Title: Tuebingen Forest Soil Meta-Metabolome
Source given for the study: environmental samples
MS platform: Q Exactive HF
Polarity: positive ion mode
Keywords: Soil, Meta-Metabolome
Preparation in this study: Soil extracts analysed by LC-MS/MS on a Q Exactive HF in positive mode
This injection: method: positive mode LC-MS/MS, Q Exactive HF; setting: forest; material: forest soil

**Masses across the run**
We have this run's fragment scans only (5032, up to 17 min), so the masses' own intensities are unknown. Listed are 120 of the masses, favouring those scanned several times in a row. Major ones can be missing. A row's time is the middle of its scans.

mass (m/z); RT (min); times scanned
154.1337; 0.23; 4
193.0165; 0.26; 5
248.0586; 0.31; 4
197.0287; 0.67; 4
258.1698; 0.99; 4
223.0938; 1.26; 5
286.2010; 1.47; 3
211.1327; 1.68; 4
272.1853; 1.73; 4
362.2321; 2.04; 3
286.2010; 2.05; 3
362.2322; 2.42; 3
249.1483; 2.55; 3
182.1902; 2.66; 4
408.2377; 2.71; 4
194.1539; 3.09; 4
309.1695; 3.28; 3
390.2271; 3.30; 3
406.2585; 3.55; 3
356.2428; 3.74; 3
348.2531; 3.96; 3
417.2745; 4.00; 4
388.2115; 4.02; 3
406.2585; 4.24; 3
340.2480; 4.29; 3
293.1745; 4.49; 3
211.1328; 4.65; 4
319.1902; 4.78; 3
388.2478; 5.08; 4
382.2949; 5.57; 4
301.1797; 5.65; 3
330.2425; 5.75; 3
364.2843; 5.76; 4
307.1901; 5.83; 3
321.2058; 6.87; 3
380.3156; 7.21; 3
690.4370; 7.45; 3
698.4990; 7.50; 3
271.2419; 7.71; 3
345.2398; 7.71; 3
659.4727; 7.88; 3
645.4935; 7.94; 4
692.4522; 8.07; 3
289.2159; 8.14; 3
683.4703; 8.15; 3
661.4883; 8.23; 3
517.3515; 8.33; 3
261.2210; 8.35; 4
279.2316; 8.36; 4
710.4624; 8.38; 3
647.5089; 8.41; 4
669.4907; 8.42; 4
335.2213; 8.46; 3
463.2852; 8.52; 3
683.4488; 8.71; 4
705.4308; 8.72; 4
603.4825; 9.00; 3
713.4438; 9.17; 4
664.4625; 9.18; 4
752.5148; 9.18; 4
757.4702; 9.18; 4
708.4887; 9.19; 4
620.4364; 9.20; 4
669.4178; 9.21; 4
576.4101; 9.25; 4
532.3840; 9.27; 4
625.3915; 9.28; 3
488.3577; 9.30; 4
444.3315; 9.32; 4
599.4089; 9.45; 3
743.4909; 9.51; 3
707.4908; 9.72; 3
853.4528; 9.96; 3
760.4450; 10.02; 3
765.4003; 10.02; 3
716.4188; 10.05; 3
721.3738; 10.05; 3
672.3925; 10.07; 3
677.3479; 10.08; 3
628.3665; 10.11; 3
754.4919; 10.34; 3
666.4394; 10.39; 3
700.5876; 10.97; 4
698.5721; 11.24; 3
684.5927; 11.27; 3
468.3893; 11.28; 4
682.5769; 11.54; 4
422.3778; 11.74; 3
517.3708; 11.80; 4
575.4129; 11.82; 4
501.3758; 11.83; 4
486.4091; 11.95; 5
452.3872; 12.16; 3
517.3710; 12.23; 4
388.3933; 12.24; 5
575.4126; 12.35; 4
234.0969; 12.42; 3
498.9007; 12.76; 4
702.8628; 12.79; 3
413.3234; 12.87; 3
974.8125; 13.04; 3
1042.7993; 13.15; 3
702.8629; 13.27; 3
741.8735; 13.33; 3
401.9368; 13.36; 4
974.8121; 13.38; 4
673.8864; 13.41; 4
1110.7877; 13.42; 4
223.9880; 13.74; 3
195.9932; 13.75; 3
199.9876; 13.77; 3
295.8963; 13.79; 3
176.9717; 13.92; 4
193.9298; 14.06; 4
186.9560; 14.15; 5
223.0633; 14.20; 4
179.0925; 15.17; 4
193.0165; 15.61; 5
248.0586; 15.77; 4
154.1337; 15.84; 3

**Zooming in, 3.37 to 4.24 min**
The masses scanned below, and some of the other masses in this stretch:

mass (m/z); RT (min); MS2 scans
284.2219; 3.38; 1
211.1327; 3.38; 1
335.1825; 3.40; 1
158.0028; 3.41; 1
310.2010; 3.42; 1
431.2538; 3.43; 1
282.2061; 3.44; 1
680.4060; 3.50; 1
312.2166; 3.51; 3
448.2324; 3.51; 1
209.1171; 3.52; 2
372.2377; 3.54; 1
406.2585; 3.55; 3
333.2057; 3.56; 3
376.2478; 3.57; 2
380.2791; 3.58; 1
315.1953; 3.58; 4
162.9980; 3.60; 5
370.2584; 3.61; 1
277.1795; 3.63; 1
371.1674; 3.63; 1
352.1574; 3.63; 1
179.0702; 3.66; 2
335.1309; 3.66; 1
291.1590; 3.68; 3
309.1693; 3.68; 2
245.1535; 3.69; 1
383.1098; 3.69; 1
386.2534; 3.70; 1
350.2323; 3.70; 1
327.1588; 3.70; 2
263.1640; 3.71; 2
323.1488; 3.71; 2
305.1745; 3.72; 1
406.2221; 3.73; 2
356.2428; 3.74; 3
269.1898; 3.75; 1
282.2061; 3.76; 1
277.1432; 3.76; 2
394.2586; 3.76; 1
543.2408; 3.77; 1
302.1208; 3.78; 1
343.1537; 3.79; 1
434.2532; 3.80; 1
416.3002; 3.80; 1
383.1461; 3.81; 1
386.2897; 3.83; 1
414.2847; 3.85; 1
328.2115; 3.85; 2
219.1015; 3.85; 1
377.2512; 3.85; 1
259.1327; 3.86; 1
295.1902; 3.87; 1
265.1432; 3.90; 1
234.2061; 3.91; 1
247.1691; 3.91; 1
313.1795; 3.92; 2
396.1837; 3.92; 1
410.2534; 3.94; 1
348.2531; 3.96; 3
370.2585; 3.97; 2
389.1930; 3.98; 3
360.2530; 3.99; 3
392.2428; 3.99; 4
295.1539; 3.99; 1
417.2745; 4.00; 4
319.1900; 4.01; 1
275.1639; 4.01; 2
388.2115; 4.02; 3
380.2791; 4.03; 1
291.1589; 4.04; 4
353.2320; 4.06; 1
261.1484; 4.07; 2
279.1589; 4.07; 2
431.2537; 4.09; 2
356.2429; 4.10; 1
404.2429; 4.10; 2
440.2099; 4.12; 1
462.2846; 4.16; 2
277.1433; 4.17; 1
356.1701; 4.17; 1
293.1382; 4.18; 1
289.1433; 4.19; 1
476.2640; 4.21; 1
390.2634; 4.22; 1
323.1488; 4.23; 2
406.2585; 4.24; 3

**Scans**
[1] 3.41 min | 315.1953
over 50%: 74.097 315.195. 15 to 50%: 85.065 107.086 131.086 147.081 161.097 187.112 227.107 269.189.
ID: Composition C20H27O3+; not identified further.
Peak assignments: 85.065 C5H9O+; 107.086 C8H11+; 161.097 C11H13O+ (C9H14O2 lost); 187.112 C13H15O+ (C7H12O2 lost); 227.107 C15H15O2+ (C5H12O lost); 269.189 C19H25O+ (CH2O2 lost); 315.195 precursor

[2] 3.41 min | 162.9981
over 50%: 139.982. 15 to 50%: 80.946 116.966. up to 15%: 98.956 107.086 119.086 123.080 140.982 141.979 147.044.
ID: Likely inorganic or metal-containing ion.

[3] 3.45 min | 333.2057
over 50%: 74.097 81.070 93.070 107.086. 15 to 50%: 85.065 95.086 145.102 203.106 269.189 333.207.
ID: Composition C20H29O4+; not identified further.
Peak assignments: 81.070 C6H9+; 85.065 C5H9O+; 93.070 C7H9+; 95.086 C7H11+; 107.086 C8H11+; 203.106 C13H15O2+ (C7H14O2 lost); 333.207 precursor

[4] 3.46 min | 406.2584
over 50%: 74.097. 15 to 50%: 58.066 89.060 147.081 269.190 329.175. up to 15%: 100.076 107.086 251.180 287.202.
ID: Tentative composition C23H36NO5+.
Peak assignments: 107.086 C8H11+; 269.190 C19H25O+ (C4H11NO4 lost); 329.175 C20H25O4+

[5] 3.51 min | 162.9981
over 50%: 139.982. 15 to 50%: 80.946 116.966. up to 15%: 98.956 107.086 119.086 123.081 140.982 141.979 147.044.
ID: Likely inorganic or metal-containing ion.

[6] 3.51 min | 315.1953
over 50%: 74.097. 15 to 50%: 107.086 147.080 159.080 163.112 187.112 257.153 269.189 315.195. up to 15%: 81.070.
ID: Composition C20H27O3+; not identified further. Class: Prenol lipids.
Peak assignments: 81.070 C6H9+; 107.086 C8H11+; 159.080 C11H11O+ (C9H16O2 lost); 163.112 C11H15O+ (C9H12O2 lost); 187.112 C13H15O+ (C7H12O2 lost); 257.153 C17H21O2+ (C3H6O lost); 315.195 precursor

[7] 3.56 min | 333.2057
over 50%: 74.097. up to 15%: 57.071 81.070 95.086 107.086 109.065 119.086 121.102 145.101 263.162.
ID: Likely formula C20H28O4 ([M+H]+, ion C20H29O4+). Much of the strong signal is not assigned to this ion.

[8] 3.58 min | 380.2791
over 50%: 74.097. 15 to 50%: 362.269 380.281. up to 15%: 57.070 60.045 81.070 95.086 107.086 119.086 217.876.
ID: Composition C22H38NO4+; not identified further.
Peak assignments: 57.070 C4H9+; 60.045 C2H6NO+; 74.097 C4H12N+; 81.070 C6H9+; 95.086 C7H11+; 107.086 C8H11+; 119.086 C9H11+; 362.269 C22H36NO3+ (H2O lost); 380.281 precursor

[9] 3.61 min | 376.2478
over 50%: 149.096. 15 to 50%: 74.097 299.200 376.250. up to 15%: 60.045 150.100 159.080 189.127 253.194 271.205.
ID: Composition C22H34NO4+; not identified further. Class: Prenol lipids.
Peak assignments: 60.045 C2H6NO+; 74.097 C4H12N+; 159.080 C11H11O+; 189.127 C13H17O+ (C9H17NO3 lost); 299.200 C20H27O2+ (C2H7NO2 lost); 376.250 precursor

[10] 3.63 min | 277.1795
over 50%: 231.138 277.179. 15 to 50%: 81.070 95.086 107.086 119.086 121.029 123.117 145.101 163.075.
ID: Likely formula C17H24O3 ([M+H]+, ion C17H25O3+).
Peak assignments: 81.070 C6H9+ (C11H16O3 lost); 95.086 C7H11+ (C10H14O3 lost); 107.086 C8H11+ (C9H14O3 lost); 119.086 C9H11+ (C8H14O3 lost); 121.029 C7H5O2+ (C10H20O lost); 163.075 C10H11O2+ (C7H14O lost); 231.138 C15H19O2+ (C2H6O lost); 277.179 precursor
Possible structures for C17H24O3 [M+H]+ (probability): CC(=O)OC1CC2C(C)(C)CCCC2(C)c2occc21: 15%; CCOC1c2c(C)coc2C(=O)C2CCCC(C)C21C (in silico): 3%; not listed: 82%

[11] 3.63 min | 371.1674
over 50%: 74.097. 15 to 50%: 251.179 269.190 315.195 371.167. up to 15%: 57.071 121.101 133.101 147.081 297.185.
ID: No formula scored well. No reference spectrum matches.

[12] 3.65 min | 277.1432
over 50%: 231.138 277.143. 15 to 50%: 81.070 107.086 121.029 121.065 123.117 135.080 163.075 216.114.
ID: Likely formula C16H20O4 ([M+H]+, ion C16H21O4+).
Peak assignments: 81.070 C6H9+ (C10H12O4 lost); 107.086 C8H11+ (C8H10O4 lost); 121.029 C7H5O2+ (C9H16O2 lost); 121.065 C8H9O+ (C8H12O3 lost); 135.080 C9H11O+ (C7H10O3 lost); 163.075 C10H11O2+ (C6H10O2 lost); 216.114 C14H16O2+•; 231.138 C15H19O2+ (CH2O2 lost); 277.143 precursor

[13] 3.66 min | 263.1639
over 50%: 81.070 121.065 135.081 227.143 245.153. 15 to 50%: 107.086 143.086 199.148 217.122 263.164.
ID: Composition C16H23O3+; not identified further.
Peak assignments: 81.070 C6H9+ (C10H14O3 lost); 107.086 C8H11+ (C8H12O3 lost); 121.065 C8H9O+ (C8H14O2 lost); 135.081 C9H11O+ (C7H12O2 lost); 143.086 C11H11+ (C5H12O3 lost); 199.148 C15H19+ (CH2O2 + H2O lost); 217.122 C14H17O2+ (C2H6O lost); 227.143 C16H19O+ (2 H2O lost); 245.153 C16H21O2+ (H2O lost); 263.164 precursor

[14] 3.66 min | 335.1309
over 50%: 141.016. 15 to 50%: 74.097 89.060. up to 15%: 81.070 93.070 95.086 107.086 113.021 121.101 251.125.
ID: Small ions: 107.086 C8H11+, 95.086 C7H11+, 93.070 C7H9+, 89.060 C4H9O2+, 81.070 C6H9+. Possible markers: 89.060 (polyethylene glycol unit). No formula scored well. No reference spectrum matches.

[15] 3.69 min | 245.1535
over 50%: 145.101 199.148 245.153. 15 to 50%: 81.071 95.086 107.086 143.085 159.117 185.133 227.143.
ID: Composition C16H21O2+; not identified further.
Peak assignments: 81.071 C6H9+ (C10H12O2 lost); 95.086 C7H11+ (C9H10O2 lost); 107.086 C8H11+ (C8H10O2 lost); 143.085 C11H11+ (C5H10O2 lost); 185.133 C14H17+ (C2H4O2 lost); 199.148 C15H19+ (CH2O2 lost); 227.143 C16H19O+ (H2O lost); 245.153 precursor

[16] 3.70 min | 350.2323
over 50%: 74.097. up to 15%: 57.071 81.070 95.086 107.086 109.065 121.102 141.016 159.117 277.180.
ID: Composition C20H32NO4+; not identified further.
Peak assignments: 57.071 C4H9+; 81.070 C6H9+; 95.086 C7H11+; 107.086 C8H11+; 109.065 C7H9O+; 277.180 C17H25O3+ (C3H7NO lost)

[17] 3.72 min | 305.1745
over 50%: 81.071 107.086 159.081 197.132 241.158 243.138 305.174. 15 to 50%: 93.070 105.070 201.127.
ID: Composition C18H25O4+; not identified further.
Peak assignments: 81.071 C6H9+; 93.070 C7H9+; 105.070 C8H9+; 107.086 C8H11+ (C10H14O4 lost); 159.081 C11H11O+ (C7H14O3 lost); 197.132 C15H17+ (C3H8O4 lost); 201.127 C14H17O+ (C4H8O3 lost); 243.138 C16H19O2+ (C2H6O2 lost); 305.174 precursor

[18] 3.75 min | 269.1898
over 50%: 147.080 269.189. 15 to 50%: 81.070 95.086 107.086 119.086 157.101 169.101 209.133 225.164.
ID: Composition C19H25O+; not identified further.
Peak assignments: 81.070 C6H9+ (C13H16O lost); 95.086 C7H11+ (C12H14O lost); 107.086 C8H11+ (C11H14O lost); 119.086 C9H11+ (C10H14O lost); 169.101 C13H13+ (C6H12O lost); 209.133 C16H17+ (C3H8O lost); 225.164 C17H21+ (C2H4O lost); 269.189 precursor

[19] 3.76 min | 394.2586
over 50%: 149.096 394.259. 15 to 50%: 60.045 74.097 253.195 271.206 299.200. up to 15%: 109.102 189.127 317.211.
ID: Composition C22H36NO5+; not identified further. Class: Prenol lipids.
Peak assignments: 60.045 C2H6NO+; 74.097 C4H12N+; 109.102 C8H13+; 189.127 C13H17O+; 253.195 C19H25+; 271.206 C19H27O+ (C3H9NO4 lost); 299.200 C20H27O2+; 317.211 C20H29O3+ (C2H7NO2 lost); 394.259 precursor

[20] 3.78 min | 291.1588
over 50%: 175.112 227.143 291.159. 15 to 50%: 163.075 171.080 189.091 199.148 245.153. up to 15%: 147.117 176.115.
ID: Composition C17H23O4+; not identified further.
Peak assignments: 163.075 C10H11O2+ (C7H12O2 lost); 171.080 C12H11O+ (C5H12O3 lost); 175.112 C12H15O+ (C5H8O3 lost); 189.091 C12H13O2+ (C5H10O2 lost); 199.148 C15H19+ (C2H4O4 lost); 227.143 C16H19O+ (CH2O2 + H2O lost); 245.153 C16H21O2+ (CH2O2 lost); 291.159 precursor

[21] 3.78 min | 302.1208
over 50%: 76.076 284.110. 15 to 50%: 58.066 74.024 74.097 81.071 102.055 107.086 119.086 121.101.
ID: Tentative composition C17H20NO2S+.
Peak assignments: 58.066 C3H8N+; 74.024 C2H4NO2+; 74.097 C4H12N+; 76.076 C3H10NO+; 81.071 C6H9+; 102.055 C4H8NO2+; 107.086 C8H11+ (C9H9NO2S lost); 119.086 C9H11+ (C8H9NO2S lost); 284.110 C17H18NOS+ (H2O lost)

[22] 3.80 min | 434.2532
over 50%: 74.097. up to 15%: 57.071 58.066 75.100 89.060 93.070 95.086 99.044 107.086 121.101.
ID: Candidate ion formulas, none certain: C24H36NO6+ 0.68. Assuming C24H36NO6+: fragments: 93.070 C7H9+, 57.071 C4H9+. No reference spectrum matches.

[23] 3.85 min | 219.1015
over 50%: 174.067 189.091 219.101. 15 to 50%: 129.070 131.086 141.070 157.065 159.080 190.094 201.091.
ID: Composition C13H15O3+; not identified further.
Peak assignments: 129.070 C10H9+ (C3H6O3 lost); 141.070 C11H9+ (C2H6O3 lost); 157.065 C11H9O+ (C2H6O2 lost); 159.080 C11H11O+ (C2H4O2 lost); 174.067 C11H10O2+•; 189.091 C12H13O2+ (CH2O lost); 201.091 C13H13O2+ (H2O lost); 219.101 precursor

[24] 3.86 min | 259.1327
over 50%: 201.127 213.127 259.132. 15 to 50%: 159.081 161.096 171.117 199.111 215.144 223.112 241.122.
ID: Composition C16H19O3+; not identified further.
Peak assignments: 159.081 C11H11O+ (C5H8O2 lost); 161.096 C11H13O+ (C5H6O2 lost); 199.111 C14H15O+ (C2H4O2 lost); 201.127 C14H17O+ (C2H2O2 lost); 213.127 C15H17O+ (CH2O2 lost); 215.144 C15H19O+ (CO2 lost); 223.112 C16H15O+ (2 H2O lost); 241.122 C16H17O2+ (H2O lost); 259.132 precursor

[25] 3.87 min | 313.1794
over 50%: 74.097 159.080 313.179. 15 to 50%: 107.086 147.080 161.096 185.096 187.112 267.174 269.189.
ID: Composition C20H25O3+; not identified further.
Peak assignments: 107.086 C8H11+; 159.080 C11H11O+ (C9H14O2 lost); 161.096 C11H13O+ (C9H12O2 lost); 185.096 C13H13O+ (C7H12O2 lost); 187.112 C13H15O+ (C7H10O2 lost); 267.174 C19H23O+ (CH2O2 lost); 313.179 precursor

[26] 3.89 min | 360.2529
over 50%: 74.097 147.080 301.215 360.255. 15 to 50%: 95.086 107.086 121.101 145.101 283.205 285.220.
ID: Composition C22H34NO3+; not identified further. Class: Prenol lipids.
Peak assignments: 74.097 C4H12N+; 95.086 C7H11+; 107.086 C8H11+; 283.205 C20H27O+ (C2H7NO2 lost); 360.255 precursor

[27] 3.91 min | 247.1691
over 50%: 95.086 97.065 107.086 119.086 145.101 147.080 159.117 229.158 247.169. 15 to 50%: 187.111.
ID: Composition C16H23O2+; not identified further.
Peak assignments: 95.086 C7H11+ (C9H12O2 lost); 97.065 C6H9O+ (C10H14O lost); 107.086 C8H11+ (C8H12O2 lost); 119.086 C9H11+ (C7H12O2 lost); 187.111 C13H15O+ (C3H8O lost); 229.158 C16H21O+ (H2O lost); 247.169 precursor

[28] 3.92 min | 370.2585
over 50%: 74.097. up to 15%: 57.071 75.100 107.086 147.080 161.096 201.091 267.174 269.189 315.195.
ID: Composition C20H36NO5+; not identified further.
Peak assignments: 57.071 C4H9+; 107.086 C8H11+; 161.096 C11H13O+; 201.091 C13H13O2+

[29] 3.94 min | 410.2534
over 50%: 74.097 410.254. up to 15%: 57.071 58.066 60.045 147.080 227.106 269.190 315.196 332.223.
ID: Composition C22H36NO6+; not identified further.
Peak assignments: 57.071 C4H9+; 58.066 C3H8N+; 60.045 C2H6NO+; 74.097 C4H12N+; 269.190 C19H25O+; 315.196 C20H27O3+; 332.223 C20H30NO3+ (C2H6O3 lost); 410.254 precursor

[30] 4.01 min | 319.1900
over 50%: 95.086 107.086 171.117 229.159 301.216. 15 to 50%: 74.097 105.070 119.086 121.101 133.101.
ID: Composition C19H27O4+; not identified further.
Peak assignments: 95.086 C7H11+; 105.070 C8H9+; 107.086 C8H11+; 119.086 C9H11+; 229.159 C16H21O+ (C3H6O3 lost)

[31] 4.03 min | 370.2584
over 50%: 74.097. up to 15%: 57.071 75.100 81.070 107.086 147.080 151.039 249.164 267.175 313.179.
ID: Composition C20H36NO5+; not identified further.
Peak assignments: 57.071 C4H9+; 81.070 C6H9+; 107.086 C8H11+; 151.039 C8H7O3+; 267.175 C19H23O+

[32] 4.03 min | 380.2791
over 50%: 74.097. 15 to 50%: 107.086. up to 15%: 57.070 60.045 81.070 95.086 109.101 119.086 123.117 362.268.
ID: Composition C22H38NO4+; not identified further.
Peak assignments: 57.070 C4H9+; 60.045 C2H6NO+; 74.097 C4H12N+; 81.070 C6H9+; 95.086 C7H11+; 107.086 C8H11+; 109.101 C8H13+; 119.086 C9H11+

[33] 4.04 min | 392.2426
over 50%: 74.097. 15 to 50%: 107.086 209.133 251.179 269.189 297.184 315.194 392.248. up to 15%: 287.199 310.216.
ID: Composition C22H34NO5+; not identified further. Class: Prenol lipids.
Peak assignments: 107.086 C8H11+; 209.133 C16H17+; 251.179 C19H23+; 310.216 C21H28NO+; 392.248 precursor

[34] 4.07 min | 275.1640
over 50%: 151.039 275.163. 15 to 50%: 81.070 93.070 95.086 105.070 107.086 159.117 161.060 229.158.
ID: Composition C17H23O3+; not identified further.
Peak assignments: 81.070 C6H9+ (C11H14O3 lost); 93.070 C7H9+ (C10H14O3 lost); 95.086 C7H11+ (C10H12O3 lost); 105.070 C8H9+ (C9H14O3 lost); 107.086 C8H11+ (C9H12O3 lost); 151.039 C8H7O3+ (C9H16 lost); 161.060 C10H9O2+ (C7H14O lost); 229.158 C16H21O+ (CH2O2 lost); 275.163 precursor

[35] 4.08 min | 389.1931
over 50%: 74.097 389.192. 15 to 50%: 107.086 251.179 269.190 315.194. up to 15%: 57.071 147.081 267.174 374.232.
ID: Likely formula C20H30O6 ([M+Na]+, ion C20H30NaO6+).

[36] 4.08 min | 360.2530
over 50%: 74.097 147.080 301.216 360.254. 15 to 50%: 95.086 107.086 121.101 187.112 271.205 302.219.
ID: Composition C22H34NO3+; not identified further. Class: Prenol lipids.
Peak assignments: 74.097 C4H12N+; 95.086 C7H11+; 107.086 C8H11+; 187.112 C13H15O+ (C9H19NO2 lost); 301.216 C20H29O2+ (C2H5NO lost); 360.254 precursor

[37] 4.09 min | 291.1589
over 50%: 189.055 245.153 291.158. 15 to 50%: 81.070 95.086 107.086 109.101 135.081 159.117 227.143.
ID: Composition C17H23O4+; not identified further.
Peak assignments: 81.070 C6H9+; 95.086 C7H11+ (C10H12O4 lost); 107.086 C8H11+ (C9H12O4 lost); 109.101 C8H13+ (C9H10O4 lost); 135.081 C9H11O+ (C8H12O3 lost); 189.055 C11H9O3+ (C6H14O lost); 227.143 C16H19O+ (CH2O2 + H2O lost); 245.153 C16H21O2+ (CH2O2 lost); 291.158 precursor

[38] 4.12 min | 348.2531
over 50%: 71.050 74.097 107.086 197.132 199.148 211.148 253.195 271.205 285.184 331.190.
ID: Composition C21H34NO3+; not identified further.
Peak assignments: 71.050 C4H7O+; 74.097 C4H12N+; 107.086 C8H11+; 199.148 C15H19+ (C6H15NO3 lost); 253.195 C19H25+; 271.205 C19H27O+ (C2H7NO2 lost)

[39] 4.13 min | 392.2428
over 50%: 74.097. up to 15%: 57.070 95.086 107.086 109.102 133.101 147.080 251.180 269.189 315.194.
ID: Composition C22H34NO5+; not identified further.
Peak assignments: 57.070 C4H9+; 74.097 C4H12N+; 95.086 C7H11+; 107.086 C8H11+; 109.102 C8H13+; 251.180 C19H23+; 269.189 C19H25O+ (C3H9NO4 lost)

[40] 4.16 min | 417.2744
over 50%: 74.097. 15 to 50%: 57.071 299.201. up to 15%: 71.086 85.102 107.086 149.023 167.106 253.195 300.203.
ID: Composition C24H37N2O4+; not identified further. Another ion of the same compound would help confirm this.
Peak assignments: 57.071 C4H9+; 71.086 C5H11+; 74.097 C4H12N+; 85.102 C6H13+; 107.086 C8H11+; 149.023 C8H5O3+; 167.106 C10H15O2+; 253.195 C19H25+ (C5H12N2O4 lost); 299.201 C20H27O2+ (C4H10N2O2 lost)

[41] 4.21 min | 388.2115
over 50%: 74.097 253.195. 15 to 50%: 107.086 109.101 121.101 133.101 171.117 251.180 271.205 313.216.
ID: Tentative composition C22H30NO5+.
Peak assignments: 74.097 C4H12N+; 107.086 C8H11+; 109.101 C8H13+; 251.180 C19H23+ (C3H7NO5 lost); 253.195 C19H25+ (C3H5NO5 lost); 271.205 C19H27O+ (C3H3NO4 lost); 313.216 C21H29O2+ (CHNO3 lost)

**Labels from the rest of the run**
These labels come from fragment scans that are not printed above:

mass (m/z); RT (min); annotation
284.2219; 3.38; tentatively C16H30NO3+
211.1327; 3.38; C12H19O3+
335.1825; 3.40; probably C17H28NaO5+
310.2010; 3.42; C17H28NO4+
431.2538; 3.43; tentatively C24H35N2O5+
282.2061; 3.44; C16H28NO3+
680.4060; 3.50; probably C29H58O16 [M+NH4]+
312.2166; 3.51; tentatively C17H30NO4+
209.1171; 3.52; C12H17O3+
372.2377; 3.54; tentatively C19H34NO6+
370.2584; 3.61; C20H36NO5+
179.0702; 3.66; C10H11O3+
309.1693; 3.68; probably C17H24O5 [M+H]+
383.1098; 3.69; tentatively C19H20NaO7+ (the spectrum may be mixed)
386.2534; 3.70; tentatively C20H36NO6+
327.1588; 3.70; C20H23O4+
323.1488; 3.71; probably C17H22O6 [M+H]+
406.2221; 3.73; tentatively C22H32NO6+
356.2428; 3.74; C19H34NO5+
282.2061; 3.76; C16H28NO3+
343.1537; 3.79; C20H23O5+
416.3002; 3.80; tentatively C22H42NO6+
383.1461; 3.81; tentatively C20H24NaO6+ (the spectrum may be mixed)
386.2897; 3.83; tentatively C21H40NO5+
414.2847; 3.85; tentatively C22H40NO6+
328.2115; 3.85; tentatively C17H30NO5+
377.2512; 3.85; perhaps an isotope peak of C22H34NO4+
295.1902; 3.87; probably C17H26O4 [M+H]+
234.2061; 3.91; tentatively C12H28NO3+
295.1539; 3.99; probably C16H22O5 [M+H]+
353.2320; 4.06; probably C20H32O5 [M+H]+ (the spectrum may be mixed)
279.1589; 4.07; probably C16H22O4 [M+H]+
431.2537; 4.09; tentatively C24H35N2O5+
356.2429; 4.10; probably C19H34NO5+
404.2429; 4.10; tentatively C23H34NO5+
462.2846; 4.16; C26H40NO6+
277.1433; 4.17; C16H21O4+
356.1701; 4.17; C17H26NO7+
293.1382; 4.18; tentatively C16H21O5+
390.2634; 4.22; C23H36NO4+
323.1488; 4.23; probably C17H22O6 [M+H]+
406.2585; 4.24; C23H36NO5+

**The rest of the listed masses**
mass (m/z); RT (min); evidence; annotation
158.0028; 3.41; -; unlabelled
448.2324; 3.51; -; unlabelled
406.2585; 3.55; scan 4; tentatively C23H36NO5+
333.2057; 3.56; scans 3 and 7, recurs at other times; probably C20H28O4 [M+H]+ (the spectrum may be mixed) (perhaps background, or a peak's tail)
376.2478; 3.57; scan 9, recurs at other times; C22H34NO4+ (perhaps background, or a peak's tail)
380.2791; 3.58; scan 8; C22H38NO4+
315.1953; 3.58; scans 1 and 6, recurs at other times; C20H27O3+ (perhaps background, or a peak's tail)
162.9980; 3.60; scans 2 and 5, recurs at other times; probably an inorganic or metal-containing ion (perhaps background, or a peak's tail)
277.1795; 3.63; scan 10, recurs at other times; probably C17H24O3 [M+H]+ (perhaps background, or a peak's tail)
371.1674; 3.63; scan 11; unlabelled
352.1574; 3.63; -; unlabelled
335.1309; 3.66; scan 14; unlabelled
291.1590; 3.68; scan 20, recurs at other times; C17H23O4+ (perhaps background, or a peak's tail)
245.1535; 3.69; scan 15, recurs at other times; C16H21O2+ (perhaps background, or a peak's tail)
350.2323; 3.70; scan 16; C20H32NO4+
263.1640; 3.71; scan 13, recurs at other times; C16H23O3+ (perhaps background, or a peak's tail)
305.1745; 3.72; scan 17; C18H25O4+
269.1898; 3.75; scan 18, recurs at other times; C19H25O+ (perhaps background, or a peak's tail)
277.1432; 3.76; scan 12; probably C16H20O4 [M+H]+
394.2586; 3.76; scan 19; C22H36NO5+
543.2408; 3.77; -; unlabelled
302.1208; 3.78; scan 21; tentatively C17H20NO2S+
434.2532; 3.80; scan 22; unlabelled
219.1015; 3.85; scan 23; C13H15O3+
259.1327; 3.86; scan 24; C16H19O3+
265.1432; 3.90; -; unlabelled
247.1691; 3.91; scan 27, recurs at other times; C16H23O2+ (perhaps background, or a peak's tail)
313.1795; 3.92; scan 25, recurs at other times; C20H25O3+ (perhaps background, or a peak's tail)
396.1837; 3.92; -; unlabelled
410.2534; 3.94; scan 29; C22H36NO6+
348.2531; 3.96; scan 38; C21H34NO3+
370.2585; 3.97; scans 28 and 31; C20H36NO5+
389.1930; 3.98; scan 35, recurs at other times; probably C20H30O6 [M+Na]+ (perhaps background, or a peak's tail)
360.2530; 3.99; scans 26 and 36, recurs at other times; C22H34NO3+ (perhaps background, or a peak's tail)
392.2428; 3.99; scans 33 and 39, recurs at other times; C22H34NO5+ (perhaps background, or a peak's tail)
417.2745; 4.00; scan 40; probably C24H37N2O4+
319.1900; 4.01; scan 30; C19H27O4+
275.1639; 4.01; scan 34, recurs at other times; C17H23O3+ (perhaps background, or a peak's tail)
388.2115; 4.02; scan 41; tentatively C22H30NO5+
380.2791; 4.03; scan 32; C22H38NO4+
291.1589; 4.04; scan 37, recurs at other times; C17H23O4+ (perhaps background, or a peak's tail)
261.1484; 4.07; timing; probably [M+H-H2O]+ of the molecule that gives 279.1589 (C16H22O4)
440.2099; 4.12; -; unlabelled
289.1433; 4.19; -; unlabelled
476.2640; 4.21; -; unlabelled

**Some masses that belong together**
- At 4.07 min, 2 masses probably come from one molecule, C16H22O4: 279.1589 [M+H]+ and 261.1484 [M+H-H2O]+.